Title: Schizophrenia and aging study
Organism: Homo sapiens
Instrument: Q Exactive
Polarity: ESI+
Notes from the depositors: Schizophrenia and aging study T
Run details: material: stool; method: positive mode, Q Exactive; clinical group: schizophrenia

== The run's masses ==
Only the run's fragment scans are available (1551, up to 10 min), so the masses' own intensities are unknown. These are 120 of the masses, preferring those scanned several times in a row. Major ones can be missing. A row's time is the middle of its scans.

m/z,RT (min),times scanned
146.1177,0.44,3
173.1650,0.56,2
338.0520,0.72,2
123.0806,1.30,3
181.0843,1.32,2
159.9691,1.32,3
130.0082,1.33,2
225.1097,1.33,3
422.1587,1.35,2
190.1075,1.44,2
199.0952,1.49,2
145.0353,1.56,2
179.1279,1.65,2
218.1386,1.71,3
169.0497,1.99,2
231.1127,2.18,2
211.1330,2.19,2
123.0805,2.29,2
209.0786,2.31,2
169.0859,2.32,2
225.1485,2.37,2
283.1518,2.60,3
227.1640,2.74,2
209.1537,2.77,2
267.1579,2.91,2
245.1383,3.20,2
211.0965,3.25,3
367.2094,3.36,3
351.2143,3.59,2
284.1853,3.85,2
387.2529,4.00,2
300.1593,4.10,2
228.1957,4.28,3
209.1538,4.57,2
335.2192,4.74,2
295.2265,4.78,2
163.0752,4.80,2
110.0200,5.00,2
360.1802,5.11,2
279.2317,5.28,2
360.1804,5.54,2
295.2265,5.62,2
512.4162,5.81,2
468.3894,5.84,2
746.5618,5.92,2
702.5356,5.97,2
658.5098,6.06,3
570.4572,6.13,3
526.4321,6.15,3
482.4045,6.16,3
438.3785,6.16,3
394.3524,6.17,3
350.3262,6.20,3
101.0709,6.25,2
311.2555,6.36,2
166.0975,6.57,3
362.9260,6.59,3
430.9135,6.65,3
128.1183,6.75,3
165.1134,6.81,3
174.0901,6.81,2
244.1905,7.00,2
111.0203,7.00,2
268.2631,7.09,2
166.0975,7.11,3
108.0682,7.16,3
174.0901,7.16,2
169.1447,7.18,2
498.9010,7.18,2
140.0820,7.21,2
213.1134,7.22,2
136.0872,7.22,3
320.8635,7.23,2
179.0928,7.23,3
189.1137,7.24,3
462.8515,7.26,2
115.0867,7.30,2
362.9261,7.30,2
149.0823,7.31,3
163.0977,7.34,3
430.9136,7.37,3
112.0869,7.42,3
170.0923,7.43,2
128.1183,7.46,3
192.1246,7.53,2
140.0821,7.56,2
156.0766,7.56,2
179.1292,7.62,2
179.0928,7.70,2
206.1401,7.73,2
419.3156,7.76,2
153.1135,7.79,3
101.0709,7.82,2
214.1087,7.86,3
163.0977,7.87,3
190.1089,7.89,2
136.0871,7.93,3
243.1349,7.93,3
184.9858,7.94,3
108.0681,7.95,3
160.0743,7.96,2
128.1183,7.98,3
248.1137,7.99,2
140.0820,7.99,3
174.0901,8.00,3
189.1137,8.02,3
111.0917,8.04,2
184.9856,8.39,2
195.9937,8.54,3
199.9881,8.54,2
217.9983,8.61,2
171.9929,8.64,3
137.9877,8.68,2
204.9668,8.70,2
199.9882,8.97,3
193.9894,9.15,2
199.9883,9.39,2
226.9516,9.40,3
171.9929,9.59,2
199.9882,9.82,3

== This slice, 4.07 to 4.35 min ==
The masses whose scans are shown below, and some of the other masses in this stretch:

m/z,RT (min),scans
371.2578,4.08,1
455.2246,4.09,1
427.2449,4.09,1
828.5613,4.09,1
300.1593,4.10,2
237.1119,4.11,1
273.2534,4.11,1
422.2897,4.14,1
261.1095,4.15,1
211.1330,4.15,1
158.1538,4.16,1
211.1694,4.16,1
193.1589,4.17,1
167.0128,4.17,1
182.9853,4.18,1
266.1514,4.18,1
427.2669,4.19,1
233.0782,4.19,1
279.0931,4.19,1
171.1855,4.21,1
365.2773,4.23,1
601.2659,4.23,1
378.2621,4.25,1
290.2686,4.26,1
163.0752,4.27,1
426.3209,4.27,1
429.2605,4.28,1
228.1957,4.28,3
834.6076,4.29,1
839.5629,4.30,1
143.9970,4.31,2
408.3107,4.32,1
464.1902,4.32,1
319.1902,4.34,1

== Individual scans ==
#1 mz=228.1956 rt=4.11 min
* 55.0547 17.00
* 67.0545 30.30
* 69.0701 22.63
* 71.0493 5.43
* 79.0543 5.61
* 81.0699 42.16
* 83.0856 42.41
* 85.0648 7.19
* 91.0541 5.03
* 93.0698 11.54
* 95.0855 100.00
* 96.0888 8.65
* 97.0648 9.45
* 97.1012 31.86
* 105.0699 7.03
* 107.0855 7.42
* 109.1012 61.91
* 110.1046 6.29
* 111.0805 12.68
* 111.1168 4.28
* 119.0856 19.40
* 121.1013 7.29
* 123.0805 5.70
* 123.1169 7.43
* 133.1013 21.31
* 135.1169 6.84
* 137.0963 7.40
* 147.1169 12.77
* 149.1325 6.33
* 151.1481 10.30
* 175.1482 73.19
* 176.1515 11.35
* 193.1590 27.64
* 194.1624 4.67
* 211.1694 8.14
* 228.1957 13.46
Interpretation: The ion is C13H26NO2+. Estimated probability 1.00.
Peaks: 55.0547 C4H7+ | 67.0545 C5H7+ | 69.0701 C5H9+ | 71.0493 C4H7O+ | 79.0543 C6H7+ | 81.0699 C6H9+ | 83.0856 C6H11+ | 85.0648 C5H9O+ | 91.0541 C7H7+ | 93.0698 C7H9+ | 95.0855 C7H11+ | 97.0648 C6H9O+ | 97.1012 C7H13+ | 105.0699 C8H9+ | 107.0855 C8H11+ | 109.1012 C8H13+ | 111.0805 C7H11O+ | 111.1168 C8H15+ | 119.0856 C9H11+ | 121.1013 C9H13+ | 123.0805 C8H11O+ | 123.1169 C9H15+ | 133.1013 C10H13+ | 135.1169 C10H15+ | 147.1169 C11H15+ | 149.1325 C11H17+ | 151.1481 C11H19+ (C2H7NO2 lost) | 175.1482 C13H19+ (2 H2O + NH3 lost) | 193.1590 C13H21O+ (H2O + NH3 lost) | 211.1694 C13H23O2+ (NH3 lost) | 228.1957 C13H26NO2+ precursor

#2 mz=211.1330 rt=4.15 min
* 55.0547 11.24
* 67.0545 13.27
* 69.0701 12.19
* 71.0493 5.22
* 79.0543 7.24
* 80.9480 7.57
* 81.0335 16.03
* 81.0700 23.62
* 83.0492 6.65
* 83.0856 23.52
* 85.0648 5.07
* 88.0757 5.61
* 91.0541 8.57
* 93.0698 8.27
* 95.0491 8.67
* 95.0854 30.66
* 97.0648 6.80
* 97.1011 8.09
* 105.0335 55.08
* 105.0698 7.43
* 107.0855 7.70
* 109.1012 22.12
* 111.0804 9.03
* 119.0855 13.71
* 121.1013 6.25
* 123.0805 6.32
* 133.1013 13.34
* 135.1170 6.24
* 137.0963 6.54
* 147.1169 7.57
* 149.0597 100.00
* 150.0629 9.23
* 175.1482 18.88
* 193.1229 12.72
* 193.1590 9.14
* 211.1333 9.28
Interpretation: The ion is C12H19O3+. Estimated probability 1.00.
Peaks: 55.0547 C4H7+ | 67.0545 C5H7+ | 69.0701 C5H9+ | 71.0493 C4H7O+ | 79.0543 C6H7+ | 81.0335 C5H5O+ | 81.0700 C6H9+ | 83.0492 C5H7O+ | 83.0856 C6H11+ | 85.0648 C5H9O+ | 91.0541 C7H7+ | 93.0698 C7H9+ | 95.0491 C6H7O+ | 95.0854 C7H11+ | 97.0648 C6H9O+ | 97.1011 C7H13+ | 105.0335 C7H5O+ | 105.0698 C8H9+ | 107.0855 C8H11+ | 109.1012 C8H13+ | 111.0804 C7H11O+ | 119.0855 C9H11+ (C3H8O3 lost) | 121.1013 C9H13+ (C3H6O3 lost) | 123.0805 C8H11O+ (C4H8O2 lost) | 133.1013 C10H13+ (C2H6O3 lost) | 135.1170 C10H15+ (C2H4O3 lost) | 137.0963 C9H13O+ (C3H6O2 lost) | 147.1169 C11H15+ (CH2O2 + H2O lost) | 149.0597 C9H9O2+ | 193.1229 C12H17O2+ (H2O lost) | 211.1333 C12H19O3+ precursor

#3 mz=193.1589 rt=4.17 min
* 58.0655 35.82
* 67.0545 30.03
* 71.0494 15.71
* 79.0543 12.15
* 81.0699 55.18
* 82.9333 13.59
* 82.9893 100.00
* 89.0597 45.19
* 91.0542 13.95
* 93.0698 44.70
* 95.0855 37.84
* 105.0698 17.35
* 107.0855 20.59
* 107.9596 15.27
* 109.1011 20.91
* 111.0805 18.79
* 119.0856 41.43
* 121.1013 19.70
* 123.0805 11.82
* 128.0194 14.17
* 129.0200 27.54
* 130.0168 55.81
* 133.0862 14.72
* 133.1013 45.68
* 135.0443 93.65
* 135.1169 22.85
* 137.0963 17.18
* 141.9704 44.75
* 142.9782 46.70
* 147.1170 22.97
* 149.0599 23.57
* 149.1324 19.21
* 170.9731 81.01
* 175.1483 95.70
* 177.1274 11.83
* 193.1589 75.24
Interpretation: The ion is C13H21O+. A better scan would help confirm this.

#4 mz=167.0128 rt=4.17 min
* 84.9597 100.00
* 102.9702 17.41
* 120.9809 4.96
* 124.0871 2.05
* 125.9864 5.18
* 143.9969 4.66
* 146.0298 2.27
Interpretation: Likely inorganic or metal-containing ion. Estimated probability 0.80.

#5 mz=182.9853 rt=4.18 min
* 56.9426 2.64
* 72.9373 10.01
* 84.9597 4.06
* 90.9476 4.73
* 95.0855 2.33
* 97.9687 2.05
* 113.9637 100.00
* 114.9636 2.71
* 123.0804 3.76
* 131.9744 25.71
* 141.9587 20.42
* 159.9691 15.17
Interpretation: Likely inorganic or metal-containing ion. Estimated probability 0.80.

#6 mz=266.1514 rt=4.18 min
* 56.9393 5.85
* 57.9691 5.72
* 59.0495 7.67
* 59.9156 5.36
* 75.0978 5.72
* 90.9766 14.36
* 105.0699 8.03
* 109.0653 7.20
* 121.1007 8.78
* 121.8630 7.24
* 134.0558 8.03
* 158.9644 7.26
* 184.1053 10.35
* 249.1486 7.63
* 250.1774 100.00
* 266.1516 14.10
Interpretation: Best ion formula, uncertain: C13H25KNO2+. Another ion of the same compound would help confirm this. Much of the strong signal is not assigned to this ion.

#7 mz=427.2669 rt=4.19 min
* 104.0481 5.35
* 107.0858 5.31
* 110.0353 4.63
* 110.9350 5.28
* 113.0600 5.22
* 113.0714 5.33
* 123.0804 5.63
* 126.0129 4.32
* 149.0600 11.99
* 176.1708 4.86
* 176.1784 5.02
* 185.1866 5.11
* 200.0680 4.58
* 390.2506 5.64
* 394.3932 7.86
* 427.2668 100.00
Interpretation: Best ion formula, uncertain: C21H40NaO7+. Another ion of the same compound would help confirm this.

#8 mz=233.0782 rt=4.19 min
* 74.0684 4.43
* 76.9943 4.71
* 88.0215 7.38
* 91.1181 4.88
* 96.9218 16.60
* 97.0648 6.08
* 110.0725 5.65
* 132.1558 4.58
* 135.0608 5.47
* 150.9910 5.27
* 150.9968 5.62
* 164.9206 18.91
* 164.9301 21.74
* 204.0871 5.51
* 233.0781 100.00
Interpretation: Likely inorganic or metal-containing ion. A better scan would help confirm this. Estimated probability 0.78.

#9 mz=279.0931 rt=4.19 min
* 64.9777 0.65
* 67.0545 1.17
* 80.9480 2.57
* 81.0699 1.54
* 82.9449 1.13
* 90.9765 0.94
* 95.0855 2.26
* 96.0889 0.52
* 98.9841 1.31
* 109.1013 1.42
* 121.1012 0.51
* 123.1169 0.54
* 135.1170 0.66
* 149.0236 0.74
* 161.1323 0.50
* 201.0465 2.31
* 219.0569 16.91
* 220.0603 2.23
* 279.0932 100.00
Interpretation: Best ion formula, uncertain: C18H16OP+.

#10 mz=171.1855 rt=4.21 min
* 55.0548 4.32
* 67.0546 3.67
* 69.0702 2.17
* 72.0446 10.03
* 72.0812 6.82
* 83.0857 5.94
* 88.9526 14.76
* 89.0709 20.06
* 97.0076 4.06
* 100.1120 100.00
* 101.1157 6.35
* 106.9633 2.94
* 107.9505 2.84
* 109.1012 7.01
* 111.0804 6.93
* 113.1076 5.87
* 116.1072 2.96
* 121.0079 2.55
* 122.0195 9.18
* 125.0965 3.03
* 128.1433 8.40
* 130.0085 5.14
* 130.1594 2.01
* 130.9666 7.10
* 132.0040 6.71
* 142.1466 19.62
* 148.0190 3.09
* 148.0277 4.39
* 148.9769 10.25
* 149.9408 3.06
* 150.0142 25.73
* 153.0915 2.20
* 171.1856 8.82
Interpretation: Likely formula C10H22N2 ([M+H]+, ion C10H23N2+). Estimated probability 0.84.
Peaks: 55.0548 C4H7+ | 72.0812 C4H10N+ (C6H13N lost) | 83.0857 C6H11+ (C4H12N2 lost) | 100.1120 C6H14N+ (C4H9N lost) | 113.1076 C6H13N2+ (C4H10 lost) | 128.1433 C8H18N+ (C2H5N lost) | 171.1856 C10H23N2+ precursor

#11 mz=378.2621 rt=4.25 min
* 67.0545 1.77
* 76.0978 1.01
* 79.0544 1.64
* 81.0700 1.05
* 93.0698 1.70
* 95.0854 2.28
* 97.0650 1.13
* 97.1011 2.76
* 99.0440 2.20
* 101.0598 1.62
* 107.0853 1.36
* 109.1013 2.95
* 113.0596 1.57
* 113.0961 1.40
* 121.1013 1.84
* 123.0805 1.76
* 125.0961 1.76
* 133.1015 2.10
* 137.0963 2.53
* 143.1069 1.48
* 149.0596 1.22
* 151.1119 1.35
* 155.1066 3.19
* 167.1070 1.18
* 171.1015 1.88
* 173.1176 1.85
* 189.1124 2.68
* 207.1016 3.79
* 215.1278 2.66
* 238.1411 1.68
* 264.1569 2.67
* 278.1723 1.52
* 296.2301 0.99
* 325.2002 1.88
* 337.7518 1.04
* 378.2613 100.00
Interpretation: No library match. No confident formula. Fragments with one fitting formula: 173.1176 C9H17O3+, 171.1015 C9H15O3+, 167.1070 C10H15O2+, 155.1066 C9H15O2+, 151.1119 C10H15O+, 143.1069 C8H15O2+, 137.0963 C9H13O+, 133.1015 C10H13+, 125.0961 C8H13O+, 123.0805 C8H11O+, 121.1013 C9H13+, 113.0961 C7H13O+, 113.0596 C6H9O2+, 109.1013 C8H13+, 107.0853 C8H11+, 101.0598 C5H9O2+, 99.0440 C5H7O2+, 97.1011 C7H13+, 97.0650 C6H9O+, 95.0854 C7H11+, 93.0698 C7H9+, 81.0700 C6H9+, 79.0544 C6H7+, 67.0545 C5H7+.

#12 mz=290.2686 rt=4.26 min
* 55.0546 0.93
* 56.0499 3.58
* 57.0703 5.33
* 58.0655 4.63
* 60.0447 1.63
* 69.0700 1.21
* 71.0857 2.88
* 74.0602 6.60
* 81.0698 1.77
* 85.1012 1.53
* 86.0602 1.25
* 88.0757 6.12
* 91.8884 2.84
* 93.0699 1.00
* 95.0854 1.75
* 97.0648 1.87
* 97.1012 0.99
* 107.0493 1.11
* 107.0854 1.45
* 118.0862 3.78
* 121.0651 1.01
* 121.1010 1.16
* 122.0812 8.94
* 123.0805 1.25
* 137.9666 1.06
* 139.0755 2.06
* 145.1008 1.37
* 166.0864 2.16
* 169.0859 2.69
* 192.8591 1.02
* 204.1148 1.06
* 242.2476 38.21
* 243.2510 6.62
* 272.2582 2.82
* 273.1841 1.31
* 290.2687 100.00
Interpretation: The ion is C16H36NO3+. Estimated probability 0.99.
Peaks: 56.0499 C3H6N+ | 57.0703 C4H9+ | 58.0655 C3H8N+ | 60.0447 C2H6NO+ | 71.0857 C5H11+ | 74.0602 C3H8NO+ | 81.0698 C6H9+ | 88.0757 C4H10NO+ | 95.0854 C7H11+ | 97.0648 C6H9O+ | 118.0862 C5H12NO2+ | 122.0812 C4H12NO3+ | 242.2476 C15H32NO+ (CH4O2 lost) | 272.2582 C16H34NO2+ (H2O lost) | 290.2687 C16H36NO3+ precursor

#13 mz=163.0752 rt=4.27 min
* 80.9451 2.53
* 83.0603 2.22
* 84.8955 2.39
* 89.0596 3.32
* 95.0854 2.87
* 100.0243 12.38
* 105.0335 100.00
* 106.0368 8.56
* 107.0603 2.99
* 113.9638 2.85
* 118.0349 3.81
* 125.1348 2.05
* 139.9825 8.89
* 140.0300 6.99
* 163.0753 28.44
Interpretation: The ion is C10H11O2+. Estimated probability 0.94.
Chance of each structure: 3-hydroxypropyl benzoate, O=C(OCCCO)c1ccccc1 as [M+H-H2O]+, p=0.05 | Benzoylacetone, CC(=O)CC(=O)c1ccccc1 as [M+H]+, p=0.05 | Allyl benzoate, C=CCOC(=O)c1ccccc1 as [M+H]+, p=0.04 | not listed, p=0.86
Peaks: 105.0335 C7H5O+ (C3H6O lost) | 163.0753 C10H11O2+ precursor

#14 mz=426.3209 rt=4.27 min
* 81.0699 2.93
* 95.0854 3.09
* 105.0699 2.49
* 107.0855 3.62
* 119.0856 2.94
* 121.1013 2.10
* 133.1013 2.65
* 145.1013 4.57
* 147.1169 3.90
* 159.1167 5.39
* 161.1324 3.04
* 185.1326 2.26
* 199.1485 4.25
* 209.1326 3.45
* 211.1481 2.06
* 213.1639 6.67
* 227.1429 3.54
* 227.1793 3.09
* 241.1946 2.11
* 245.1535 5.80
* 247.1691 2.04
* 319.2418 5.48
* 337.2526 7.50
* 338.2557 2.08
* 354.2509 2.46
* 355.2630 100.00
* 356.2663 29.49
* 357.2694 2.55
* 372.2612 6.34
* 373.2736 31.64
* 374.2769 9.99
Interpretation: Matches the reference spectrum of cholic acid. Formula C24H40O5, ion [M+NH4]+, structure CC(CCC(=O)O)C1CCC2C3C(O)CC4CC(O)CCC4(C)C3CC(O)C12C.
Peaks: 81.0699 C6H9+ | 95.0854 C7H11+ | 105.0699 C8H9+ | 107.0855 C8H11+ | 119.0856 C9H11+ | 121.1013 C9H13+ | 133.1013 C10H13+ | 145.1013 C11H13+ | 147.1169 C11H15+ | 159.1167 C12H15+ | 161.1324 C12H17+ | 185.1326 C14H17+ | 199.1485 C15H19+ | 209.1326 C16H17+ | 213.1639 C16H21+ | 227.1429 C16H19O+ | 227.1793 C17H23+ | 337.2526 C24H33O+ | 355.2630 C24H35O2+ | 373.2736 C24H37O3+ (2 H2O + NH3 lost)

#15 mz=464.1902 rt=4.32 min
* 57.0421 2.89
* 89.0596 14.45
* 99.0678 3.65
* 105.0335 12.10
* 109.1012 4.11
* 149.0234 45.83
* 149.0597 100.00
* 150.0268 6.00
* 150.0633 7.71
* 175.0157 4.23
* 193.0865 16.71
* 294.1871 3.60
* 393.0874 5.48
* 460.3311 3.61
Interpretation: Likely formula C23H26O9 ([M+NH4]+, ion C23H30NO9+). Estimated probability 0.99.
Chance of each structure for C23H26O9 [M+NH4]+: O=C(OCCOCCOC(=O)c1ccccc1C(=O)OCCOCCO)c1ccccc1 (in silico), p=0.23 | not listed, p=0.77
Peaks: 89.0596 C4H9O2+ | 105.0335 C7H5O+ | 109.1012 C8H13+ | 149.0234 C8H5O3+ | 149.0597 C9H9O2+ | 193.0865 C11H13O3+

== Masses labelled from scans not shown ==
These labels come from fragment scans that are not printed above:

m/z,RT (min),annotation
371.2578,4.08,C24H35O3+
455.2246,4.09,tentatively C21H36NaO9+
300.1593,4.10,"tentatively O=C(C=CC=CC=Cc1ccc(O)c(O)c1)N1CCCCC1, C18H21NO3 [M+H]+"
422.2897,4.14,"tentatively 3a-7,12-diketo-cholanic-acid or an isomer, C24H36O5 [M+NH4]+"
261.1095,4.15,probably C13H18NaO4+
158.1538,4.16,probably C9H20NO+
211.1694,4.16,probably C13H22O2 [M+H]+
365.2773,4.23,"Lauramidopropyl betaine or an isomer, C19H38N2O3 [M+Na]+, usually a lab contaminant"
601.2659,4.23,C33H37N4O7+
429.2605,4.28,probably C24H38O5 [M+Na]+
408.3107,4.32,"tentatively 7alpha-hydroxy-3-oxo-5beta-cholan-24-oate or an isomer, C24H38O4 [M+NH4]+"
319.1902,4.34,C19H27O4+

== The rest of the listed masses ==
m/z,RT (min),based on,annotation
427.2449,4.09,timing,"probably [M+Na]+ of the molecule that gives 422.2897 (tentatively 3a-7,12-diketo-cholanic-acid or an isomer)"
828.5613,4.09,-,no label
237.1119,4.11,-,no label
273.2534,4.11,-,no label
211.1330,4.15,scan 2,C12H19O3+
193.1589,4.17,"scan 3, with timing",probably [M+H-H2O]+ of the molecule that gives 211.1694 (C13H22O2)
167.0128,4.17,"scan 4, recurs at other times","probably an inorganic or metal-containing ion (perhaps background, or a peak's tail)"
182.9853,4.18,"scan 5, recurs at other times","probably an inorganic or metal-containing ion (perhaps background, or a peak's tail)"
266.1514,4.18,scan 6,tentatively C13H25KNO2+ (the spectrum may be mixed)
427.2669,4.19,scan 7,tentatively C21H40NaO7+
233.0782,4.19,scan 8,probably an inorganic or metal-containing ion
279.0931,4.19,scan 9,tentatively C18H16OP+
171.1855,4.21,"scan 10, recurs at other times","probably C10H22N2 [M+H]+ (perhaps background, or a peak's tail)"
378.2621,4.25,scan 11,no label
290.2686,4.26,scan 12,C16H36NO3+
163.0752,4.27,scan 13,C10H11O2+
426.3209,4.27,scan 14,"putatively cholic acid, C24H40O5 [M+NH4]+"
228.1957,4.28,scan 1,C13H26NO2+
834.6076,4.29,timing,probably [2M+NH4]+ of the molecule that gives 426.3209 (putatively cholic acid)
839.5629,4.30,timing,probably [2M+Na]+ of the molecule that gives 426.3209 (putatively cholic acid)
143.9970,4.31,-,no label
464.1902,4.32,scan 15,probably C23H26O9 [M+NH4]+

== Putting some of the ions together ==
- At 4.14 min, 2 masses probably come from one molecule, tentatively 3a-7,12-diketo-cholanic-acid or an isomer (C24H36O5): 422.2897 [M+NH4]+ and 427.2449 [M+Na]+.
- At 4.16 min, 2 masses probably come from one molecule, C13H22O2: 211.1694 [M+H]+ and 193.1589 [M+H-H2O]+.
- At 4.27 min, 3 masses probably come from one molecule, putatively cholic acid (C24H40O5): 426.3209 [M+NH4]+, 839.5629 [2M+Na]+ and 834.6076 [2M+NH4]+.